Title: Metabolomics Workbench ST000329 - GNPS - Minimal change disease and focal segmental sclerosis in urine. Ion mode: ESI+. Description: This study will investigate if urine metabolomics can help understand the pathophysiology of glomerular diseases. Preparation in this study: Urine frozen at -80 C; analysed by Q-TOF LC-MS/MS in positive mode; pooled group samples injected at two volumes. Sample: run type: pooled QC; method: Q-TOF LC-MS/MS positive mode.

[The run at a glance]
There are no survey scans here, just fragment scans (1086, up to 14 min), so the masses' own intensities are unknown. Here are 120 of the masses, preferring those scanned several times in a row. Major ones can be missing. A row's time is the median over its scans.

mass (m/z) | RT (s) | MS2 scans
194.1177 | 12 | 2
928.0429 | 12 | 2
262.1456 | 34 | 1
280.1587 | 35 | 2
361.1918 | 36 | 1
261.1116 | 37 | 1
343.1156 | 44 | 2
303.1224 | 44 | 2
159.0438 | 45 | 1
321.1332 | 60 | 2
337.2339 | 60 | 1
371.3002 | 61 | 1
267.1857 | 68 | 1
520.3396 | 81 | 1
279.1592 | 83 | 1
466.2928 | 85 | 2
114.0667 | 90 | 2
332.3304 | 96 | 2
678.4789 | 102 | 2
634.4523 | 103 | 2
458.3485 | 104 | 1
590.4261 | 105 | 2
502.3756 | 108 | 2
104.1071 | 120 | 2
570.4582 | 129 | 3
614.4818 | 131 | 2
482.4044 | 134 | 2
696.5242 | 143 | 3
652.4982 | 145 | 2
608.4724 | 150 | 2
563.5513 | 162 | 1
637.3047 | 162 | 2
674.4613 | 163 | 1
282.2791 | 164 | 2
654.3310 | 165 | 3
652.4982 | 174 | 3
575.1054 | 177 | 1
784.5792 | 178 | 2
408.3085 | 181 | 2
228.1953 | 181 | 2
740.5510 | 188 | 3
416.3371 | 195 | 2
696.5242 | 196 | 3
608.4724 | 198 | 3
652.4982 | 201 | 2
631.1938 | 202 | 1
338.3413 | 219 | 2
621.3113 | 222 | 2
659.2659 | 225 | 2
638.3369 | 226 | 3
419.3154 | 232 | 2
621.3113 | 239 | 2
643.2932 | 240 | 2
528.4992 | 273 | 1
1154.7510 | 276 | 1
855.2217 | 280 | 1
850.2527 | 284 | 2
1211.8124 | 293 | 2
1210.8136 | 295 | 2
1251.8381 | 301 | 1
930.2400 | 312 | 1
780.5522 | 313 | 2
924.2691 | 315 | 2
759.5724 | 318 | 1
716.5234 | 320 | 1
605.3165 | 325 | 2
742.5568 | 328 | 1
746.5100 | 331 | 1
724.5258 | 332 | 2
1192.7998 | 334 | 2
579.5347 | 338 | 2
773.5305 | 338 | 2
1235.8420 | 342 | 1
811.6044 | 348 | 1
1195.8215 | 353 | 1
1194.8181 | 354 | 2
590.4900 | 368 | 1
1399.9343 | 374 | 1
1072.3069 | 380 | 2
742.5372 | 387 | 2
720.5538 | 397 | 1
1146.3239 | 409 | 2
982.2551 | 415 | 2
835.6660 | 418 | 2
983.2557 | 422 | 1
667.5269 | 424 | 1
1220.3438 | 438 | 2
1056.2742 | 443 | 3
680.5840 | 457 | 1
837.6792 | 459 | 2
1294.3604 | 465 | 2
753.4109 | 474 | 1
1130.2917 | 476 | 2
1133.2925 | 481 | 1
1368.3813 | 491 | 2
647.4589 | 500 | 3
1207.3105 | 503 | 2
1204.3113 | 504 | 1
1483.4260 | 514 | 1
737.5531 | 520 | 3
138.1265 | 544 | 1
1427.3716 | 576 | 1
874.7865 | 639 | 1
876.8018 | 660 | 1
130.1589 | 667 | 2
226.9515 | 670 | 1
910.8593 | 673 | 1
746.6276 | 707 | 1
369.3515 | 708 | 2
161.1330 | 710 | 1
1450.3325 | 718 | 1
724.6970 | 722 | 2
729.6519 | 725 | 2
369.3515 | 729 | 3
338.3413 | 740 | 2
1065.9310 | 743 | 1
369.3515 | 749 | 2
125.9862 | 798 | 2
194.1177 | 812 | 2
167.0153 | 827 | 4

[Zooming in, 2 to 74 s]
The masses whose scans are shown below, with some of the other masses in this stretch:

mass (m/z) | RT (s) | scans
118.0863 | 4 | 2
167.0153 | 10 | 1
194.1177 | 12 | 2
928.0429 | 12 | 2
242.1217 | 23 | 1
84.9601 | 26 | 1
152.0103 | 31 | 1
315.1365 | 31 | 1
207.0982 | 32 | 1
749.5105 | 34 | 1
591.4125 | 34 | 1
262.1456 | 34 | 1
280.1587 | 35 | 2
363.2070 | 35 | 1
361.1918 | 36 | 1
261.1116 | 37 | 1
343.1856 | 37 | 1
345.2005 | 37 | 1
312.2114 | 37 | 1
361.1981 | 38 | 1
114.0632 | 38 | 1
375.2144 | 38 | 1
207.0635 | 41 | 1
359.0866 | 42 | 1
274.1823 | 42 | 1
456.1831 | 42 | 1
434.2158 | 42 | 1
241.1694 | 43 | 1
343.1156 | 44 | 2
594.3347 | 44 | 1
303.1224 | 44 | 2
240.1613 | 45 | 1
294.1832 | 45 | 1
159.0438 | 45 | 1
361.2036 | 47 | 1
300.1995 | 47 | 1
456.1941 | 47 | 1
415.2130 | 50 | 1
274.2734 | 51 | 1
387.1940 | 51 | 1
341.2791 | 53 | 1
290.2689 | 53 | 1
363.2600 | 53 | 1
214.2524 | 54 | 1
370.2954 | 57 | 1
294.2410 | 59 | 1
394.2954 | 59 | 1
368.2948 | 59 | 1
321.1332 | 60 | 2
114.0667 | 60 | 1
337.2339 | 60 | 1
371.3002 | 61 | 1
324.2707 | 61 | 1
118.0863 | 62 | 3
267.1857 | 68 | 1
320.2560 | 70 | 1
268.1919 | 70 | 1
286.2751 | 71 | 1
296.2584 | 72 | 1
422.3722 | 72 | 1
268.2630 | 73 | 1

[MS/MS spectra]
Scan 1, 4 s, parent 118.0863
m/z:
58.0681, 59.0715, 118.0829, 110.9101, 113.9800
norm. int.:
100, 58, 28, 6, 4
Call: The ion is C5H12NO2+. Some main peaks are unassigned, so the spectrum may be mixed.

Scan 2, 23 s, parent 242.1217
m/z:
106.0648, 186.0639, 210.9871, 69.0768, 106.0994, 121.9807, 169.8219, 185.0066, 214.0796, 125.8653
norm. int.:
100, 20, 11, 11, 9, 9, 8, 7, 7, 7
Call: Formula candidates: C12H20NO2S+, score 0.17.

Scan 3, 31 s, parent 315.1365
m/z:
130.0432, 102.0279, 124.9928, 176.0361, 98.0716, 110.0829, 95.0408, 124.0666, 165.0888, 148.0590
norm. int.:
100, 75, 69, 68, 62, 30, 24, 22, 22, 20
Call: Unassigned.

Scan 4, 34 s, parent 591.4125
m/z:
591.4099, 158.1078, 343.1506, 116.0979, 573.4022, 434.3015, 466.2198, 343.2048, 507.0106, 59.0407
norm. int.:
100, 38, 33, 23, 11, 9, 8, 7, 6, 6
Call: Precursor loses H2O to 573.4022.

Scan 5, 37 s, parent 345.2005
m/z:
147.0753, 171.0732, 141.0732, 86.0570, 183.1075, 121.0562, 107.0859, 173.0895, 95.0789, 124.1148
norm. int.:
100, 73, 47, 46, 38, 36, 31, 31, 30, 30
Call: No annotation.

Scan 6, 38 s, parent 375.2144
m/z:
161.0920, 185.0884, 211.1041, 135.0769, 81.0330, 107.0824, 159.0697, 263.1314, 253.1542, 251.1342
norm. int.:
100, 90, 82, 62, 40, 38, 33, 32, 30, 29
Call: Best ion formula, uncertain: C20H32NaO5+. Some main peaks are unassigned, so the spectrum may be mixed.

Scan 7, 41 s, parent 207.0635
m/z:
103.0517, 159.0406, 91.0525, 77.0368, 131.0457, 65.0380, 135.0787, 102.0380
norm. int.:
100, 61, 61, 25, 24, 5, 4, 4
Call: Best ion formula, uncertain: C9H12NaO4+. Confidence 0.61.
Fragment ions:
65.0380 C5H5+ loss of C4H7NaO4
131.0457 C7H8NaO+ loss of C2H4O3
159.0406 C8H8NaO2+ loss of CH4O2

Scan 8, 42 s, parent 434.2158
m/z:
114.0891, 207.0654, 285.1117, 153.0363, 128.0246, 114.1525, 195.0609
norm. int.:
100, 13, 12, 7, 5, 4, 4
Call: Best ion formula, uncertain: C23H32NO7+. A better scan would help confirm this.

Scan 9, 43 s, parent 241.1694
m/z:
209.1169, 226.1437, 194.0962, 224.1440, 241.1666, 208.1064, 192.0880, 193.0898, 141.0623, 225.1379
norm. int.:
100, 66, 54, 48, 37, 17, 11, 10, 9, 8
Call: The ion is C16H21N2+. Some main peaks are unassigned, so the spectrum may be mixed.

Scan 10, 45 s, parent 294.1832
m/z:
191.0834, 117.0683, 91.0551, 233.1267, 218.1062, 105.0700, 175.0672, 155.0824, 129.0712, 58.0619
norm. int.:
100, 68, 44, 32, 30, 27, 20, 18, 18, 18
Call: Not annotated.

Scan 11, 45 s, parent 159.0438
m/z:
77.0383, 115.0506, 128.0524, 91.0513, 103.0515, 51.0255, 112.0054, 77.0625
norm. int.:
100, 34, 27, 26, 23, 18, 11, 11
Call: Best ion formula, uncertain: C10H7O2+.

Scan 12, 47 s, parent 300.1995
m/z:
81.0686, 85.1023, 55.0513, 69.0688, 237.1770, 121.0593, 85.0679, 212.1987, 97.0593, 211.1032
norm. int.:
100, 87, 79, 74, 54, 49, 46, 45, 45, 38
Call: No confident match or formula.

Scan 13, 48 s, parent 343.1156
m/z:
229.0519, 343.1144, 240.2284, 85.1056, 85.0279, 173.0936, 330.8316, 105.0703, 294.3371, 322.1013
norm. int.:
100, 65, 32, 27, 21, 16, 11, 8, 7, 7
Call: Best ion formula, uncertain: C17H20NaO6+. Some main peaks are unassigned, so the spectrum may be mixed.

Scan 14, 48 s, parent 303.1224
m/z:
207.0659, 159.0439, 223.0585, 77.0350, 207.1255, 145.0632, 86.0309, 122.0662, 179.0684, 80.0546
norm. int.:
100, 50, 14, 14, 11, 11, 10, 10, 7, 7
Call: The ion is C17H19O5+.

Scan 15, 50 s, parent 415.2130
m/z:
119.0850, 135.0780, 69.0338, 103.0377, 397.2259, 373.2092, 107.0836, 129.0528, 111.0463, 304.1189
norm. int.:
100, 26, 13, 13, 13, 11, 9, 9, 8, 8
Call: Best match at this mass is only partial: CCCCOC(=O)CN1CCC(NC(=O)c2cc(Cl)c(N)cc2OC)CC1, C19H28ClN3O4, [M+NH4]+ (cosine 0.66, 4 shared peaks).

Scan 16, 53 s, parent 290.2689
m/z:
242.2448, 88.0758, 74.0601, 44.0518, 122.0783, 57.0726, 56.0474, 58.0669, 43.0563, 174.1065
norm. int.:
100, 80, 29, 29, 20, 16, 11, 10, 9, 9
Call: Best ion formula, uncertain: C16H36NO3+. This spectrum alone may not be enough to confirm it. Some main peaks are unassigned, so the spectrum may be mixed.

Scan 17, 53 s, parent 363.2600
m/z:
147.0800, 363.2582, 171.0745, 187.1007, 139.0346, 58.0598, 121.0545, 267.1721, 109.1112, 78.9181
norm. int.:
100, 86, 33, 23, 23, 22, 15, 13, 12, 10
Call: Best ion formula, uncertain: C19H36N2NaO3+. This ion alone may not settle the call.

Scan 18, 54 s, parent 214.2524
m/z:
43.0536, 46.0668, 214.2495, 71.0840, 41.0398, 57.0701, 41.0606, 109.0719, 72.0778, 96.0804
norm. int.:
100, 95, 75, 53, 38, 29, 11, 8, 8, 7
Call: Unknown.

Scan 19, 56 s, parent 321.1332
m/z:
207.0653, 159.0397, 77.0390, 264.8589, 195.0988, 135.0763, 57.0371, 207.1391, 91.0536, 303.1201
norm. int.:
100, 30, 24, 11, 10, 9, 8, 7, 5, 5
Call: Best ion formula, uncertain: C17H21O6+. This ion alone may not settle the call. Confidence 0.82.
Fragment ions:
77.0390 C6H5+
91.0536 C7H7+
207.0653 C11H11O4+ loss of C6H10O2
303.1201 C17H19O5+ loss of H2O

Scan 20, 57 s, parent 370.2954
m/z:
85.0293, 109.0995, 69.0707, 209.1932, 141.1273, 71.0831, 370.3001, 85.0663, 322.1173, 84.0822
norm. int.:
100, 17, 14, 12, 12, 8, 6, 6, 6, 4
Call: The ion is C21H40NO4+.

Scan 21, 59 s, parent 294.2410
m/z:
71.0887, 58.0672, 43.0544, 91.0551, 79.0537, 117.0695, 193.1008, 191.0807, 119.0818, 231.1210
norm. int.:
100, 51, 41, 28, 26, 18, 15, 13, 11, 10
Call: Best ion formula, uncertain: C18H32NO2+. A better scan would help confirm this. Some main peaks are unassigned, so the spectrum may be mixed.

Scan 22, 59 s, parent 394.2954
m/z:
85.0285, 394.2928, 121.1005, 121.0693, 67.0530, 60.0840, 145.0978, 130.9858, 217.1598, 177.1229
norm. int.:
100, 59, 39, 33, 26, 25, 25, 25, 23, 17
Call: Best ion formula, uncertain: C23H40NO4+.

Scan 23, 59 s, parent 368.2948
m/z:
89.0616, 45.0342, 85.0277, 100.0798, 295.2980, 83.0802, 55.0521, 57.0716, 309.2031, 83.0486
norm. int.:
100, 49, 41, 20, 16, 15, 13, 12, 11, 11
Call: No annotation.

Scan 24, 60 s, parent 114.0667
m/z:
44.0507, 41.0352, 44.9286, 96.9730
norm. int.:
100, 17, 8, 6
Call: The ion is C4H8N3O+. May be an in-source fragment.

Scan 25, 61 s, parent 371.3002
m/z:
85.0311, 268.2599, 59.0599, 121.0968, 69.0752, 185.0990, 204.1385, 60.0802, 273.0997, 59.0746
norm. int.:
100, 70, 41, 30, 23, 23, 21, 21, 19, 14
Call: No confident match or formula.

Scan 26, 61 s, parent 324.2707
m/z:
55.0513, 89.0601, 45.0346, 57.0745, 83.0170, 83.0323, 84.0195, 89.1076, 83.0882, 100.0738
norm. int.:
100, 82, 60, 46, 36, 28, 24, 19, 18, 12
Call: No annotation.

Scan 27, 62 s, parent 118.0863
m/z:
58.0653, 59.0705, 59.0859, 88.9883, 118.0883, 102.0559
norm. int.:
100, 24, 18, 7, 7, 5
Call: The ion is C5H12NO2+. Confidence 1.00.
Fragment ions:
58.0653 C3H8N+ loss of C2H4O2
59.0859 C4H11+ loss of CHNO2

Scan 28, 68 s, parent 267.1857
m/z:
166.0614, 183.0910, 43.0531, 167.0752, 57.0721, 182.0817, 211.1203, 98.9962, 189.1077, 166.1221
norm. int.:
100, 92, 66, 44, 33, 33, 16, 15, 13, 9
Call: The ion is C18H23N2+. A better scan would help confirm this. Some main peaks are unassigned, so the spectrum may be mixed.

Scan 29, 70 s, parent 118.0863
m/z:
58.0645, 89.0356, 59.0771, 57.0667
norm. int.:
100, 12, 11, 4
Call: The ion is C5H12NO2+. Confidence 1.00.
Fragment ions:
58.0645 C3H8N+ loss of C2H4O2

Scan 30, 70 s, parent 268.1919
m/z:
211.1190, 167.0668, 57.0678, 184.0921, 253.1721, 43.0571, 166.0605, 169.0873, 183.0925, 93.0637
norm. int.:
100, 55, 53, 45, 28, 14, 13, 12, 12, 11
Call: Best ion formula, uncertain: C15H26NO3+. A better scan would help confirm this. Some main peaks are unassigned, so the spectrum may be mixed.

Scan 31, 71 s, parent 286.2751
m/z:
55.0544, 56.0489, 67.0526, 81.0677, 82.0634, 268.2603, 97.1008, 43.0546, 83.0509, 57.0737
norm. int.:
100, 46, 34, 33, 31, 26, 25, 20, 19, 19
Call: C17H36NO2+; most likely C17H35NO2 as [M+H]+. No structure assigned.

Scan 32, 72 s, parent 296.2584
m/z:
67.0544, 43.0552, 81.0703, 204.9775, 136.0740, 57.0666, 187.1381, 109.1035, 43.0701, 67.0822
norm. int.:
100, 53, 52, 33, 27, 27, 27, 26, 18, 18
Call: The ion is C18H34NO2+. Some main peaks are unassigned, so the spectrum may be mixed.

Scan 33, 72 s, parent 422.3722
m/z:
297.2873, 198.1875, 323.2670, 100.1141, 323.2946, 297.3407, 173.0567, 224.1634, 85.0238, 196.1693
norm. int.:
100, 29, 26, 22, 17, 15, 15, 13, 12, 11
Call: C25H48N3O2+; most likely C25H47N3O2 as [M+H]+. No structure assigned. A better scan would help confirm this. Confidence 0.79.
Fragment ions:
196.1693 C12H22NO+
224.1634 C13H22NO2+ loss of C12H26N2
297.2873 C18H37N2O+ loss of C7H11NO
323.2670 C19H35N2O2+ loss of C6H13N
323.2946 C21H39O2+ loss of C4H9N3
Chance of each structure for C25H47N3O2 [M+H]+:
O=C(CCCCCCCCCCCNC(=O)NC1CCCCC1)NC1CCCCC1 (in silico), p=16%
other, p=84%

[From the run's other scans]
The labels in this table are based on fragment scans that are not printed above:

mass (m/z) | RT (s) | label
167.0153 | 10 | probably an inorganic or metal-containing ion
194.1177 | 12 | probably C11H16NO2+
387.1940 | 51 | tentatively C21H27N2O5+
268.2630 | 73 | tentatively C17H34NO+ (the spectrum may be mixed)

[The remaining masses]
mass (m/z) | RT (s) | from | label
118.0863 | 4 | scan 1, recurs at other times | probably C5H12NO2+ (the spectrum may be mixed) (perhaps background, or a peak's tail)
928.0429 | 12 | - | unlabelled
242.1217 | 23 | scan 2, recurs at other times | unlabelled (perhaps background, or a peak's tail)
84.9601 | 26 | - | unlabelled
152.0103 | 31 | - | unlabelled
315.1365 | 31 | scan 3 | unlabelled
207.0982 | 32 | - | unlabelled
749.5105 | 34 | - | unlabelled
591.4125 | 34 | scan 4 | unlabelled
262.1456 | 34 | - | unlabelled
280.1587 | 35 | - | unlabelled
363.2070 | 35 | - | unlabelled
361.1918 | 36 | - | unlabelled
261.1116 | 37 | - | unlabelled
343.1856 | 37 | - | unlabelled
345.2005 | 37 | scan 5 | unlabelled
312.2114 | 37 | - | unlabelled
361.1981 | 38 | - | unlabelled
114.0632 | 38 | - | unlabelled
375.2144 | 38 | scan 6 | tentatively C20H32NaO5+ (the spectrum may be mixed)
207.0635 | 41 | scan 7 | tentatively C9H12NaO4+
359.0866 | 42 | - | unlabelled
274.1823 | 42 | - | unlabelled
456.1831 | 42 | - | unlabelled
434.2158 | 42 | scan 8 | tentatively C23H32NO7+
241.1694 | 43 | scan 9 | probably C16H21N2+ (the spectrum may be mixed)
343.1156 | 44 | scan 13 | tentatively C17H20NaO6+ (the spectrum may be mixed)
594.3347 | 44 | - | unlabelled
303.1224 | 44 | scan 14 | probably C17H19O5+
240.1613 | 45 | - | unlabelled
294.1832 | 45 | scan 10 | unlabelled
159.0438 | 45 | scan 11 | tentatively C10H7O2+
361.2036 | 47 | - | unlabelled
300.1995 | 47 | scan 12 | unlabelled
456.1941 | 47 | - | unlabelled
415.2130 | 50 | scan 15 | unlabelled
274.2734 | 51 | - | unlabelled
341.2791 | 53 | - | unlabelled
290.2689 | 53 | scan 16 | tentatively C16H36NO3+ (the spectrum may be mixed)
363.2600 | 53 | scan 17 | tentatively C19H36N2NaO3+
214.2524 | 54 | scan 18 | unlabelled
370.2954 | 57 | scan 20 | probably C21H40NO4+
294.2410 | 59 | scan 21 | tentatively C18H32NO2+ (the spectrum may be mixed)
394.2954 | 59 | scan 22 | tentatively C23H40NO4+
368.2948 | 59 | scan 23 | unlabelled
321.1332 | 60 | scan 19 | tentatively C17H21O6+
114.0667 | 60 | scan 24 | probably C4H8N3O+
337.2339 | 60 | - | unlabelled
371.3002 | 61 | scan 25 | unlabelled
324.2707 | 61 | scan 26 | unlabelled
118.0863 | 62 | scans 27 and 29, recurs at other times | C5H12NO2+ (perhaps background, or a peak's tail)
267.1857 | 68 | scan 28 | probably C18H23N2+ (the spectrum may be mixed)
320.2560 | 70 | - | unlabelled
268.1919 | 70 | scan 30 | tentatively C15H26NO3+ (the spectrum may be mixed)
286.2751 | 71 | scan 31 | probably C17H35NO2 [M+H]+
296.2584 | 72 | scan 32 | probably C18H34NO2+ (the spectrum may be mixed)
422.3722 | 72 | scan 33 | probably C25H47N3O2 [M+H]+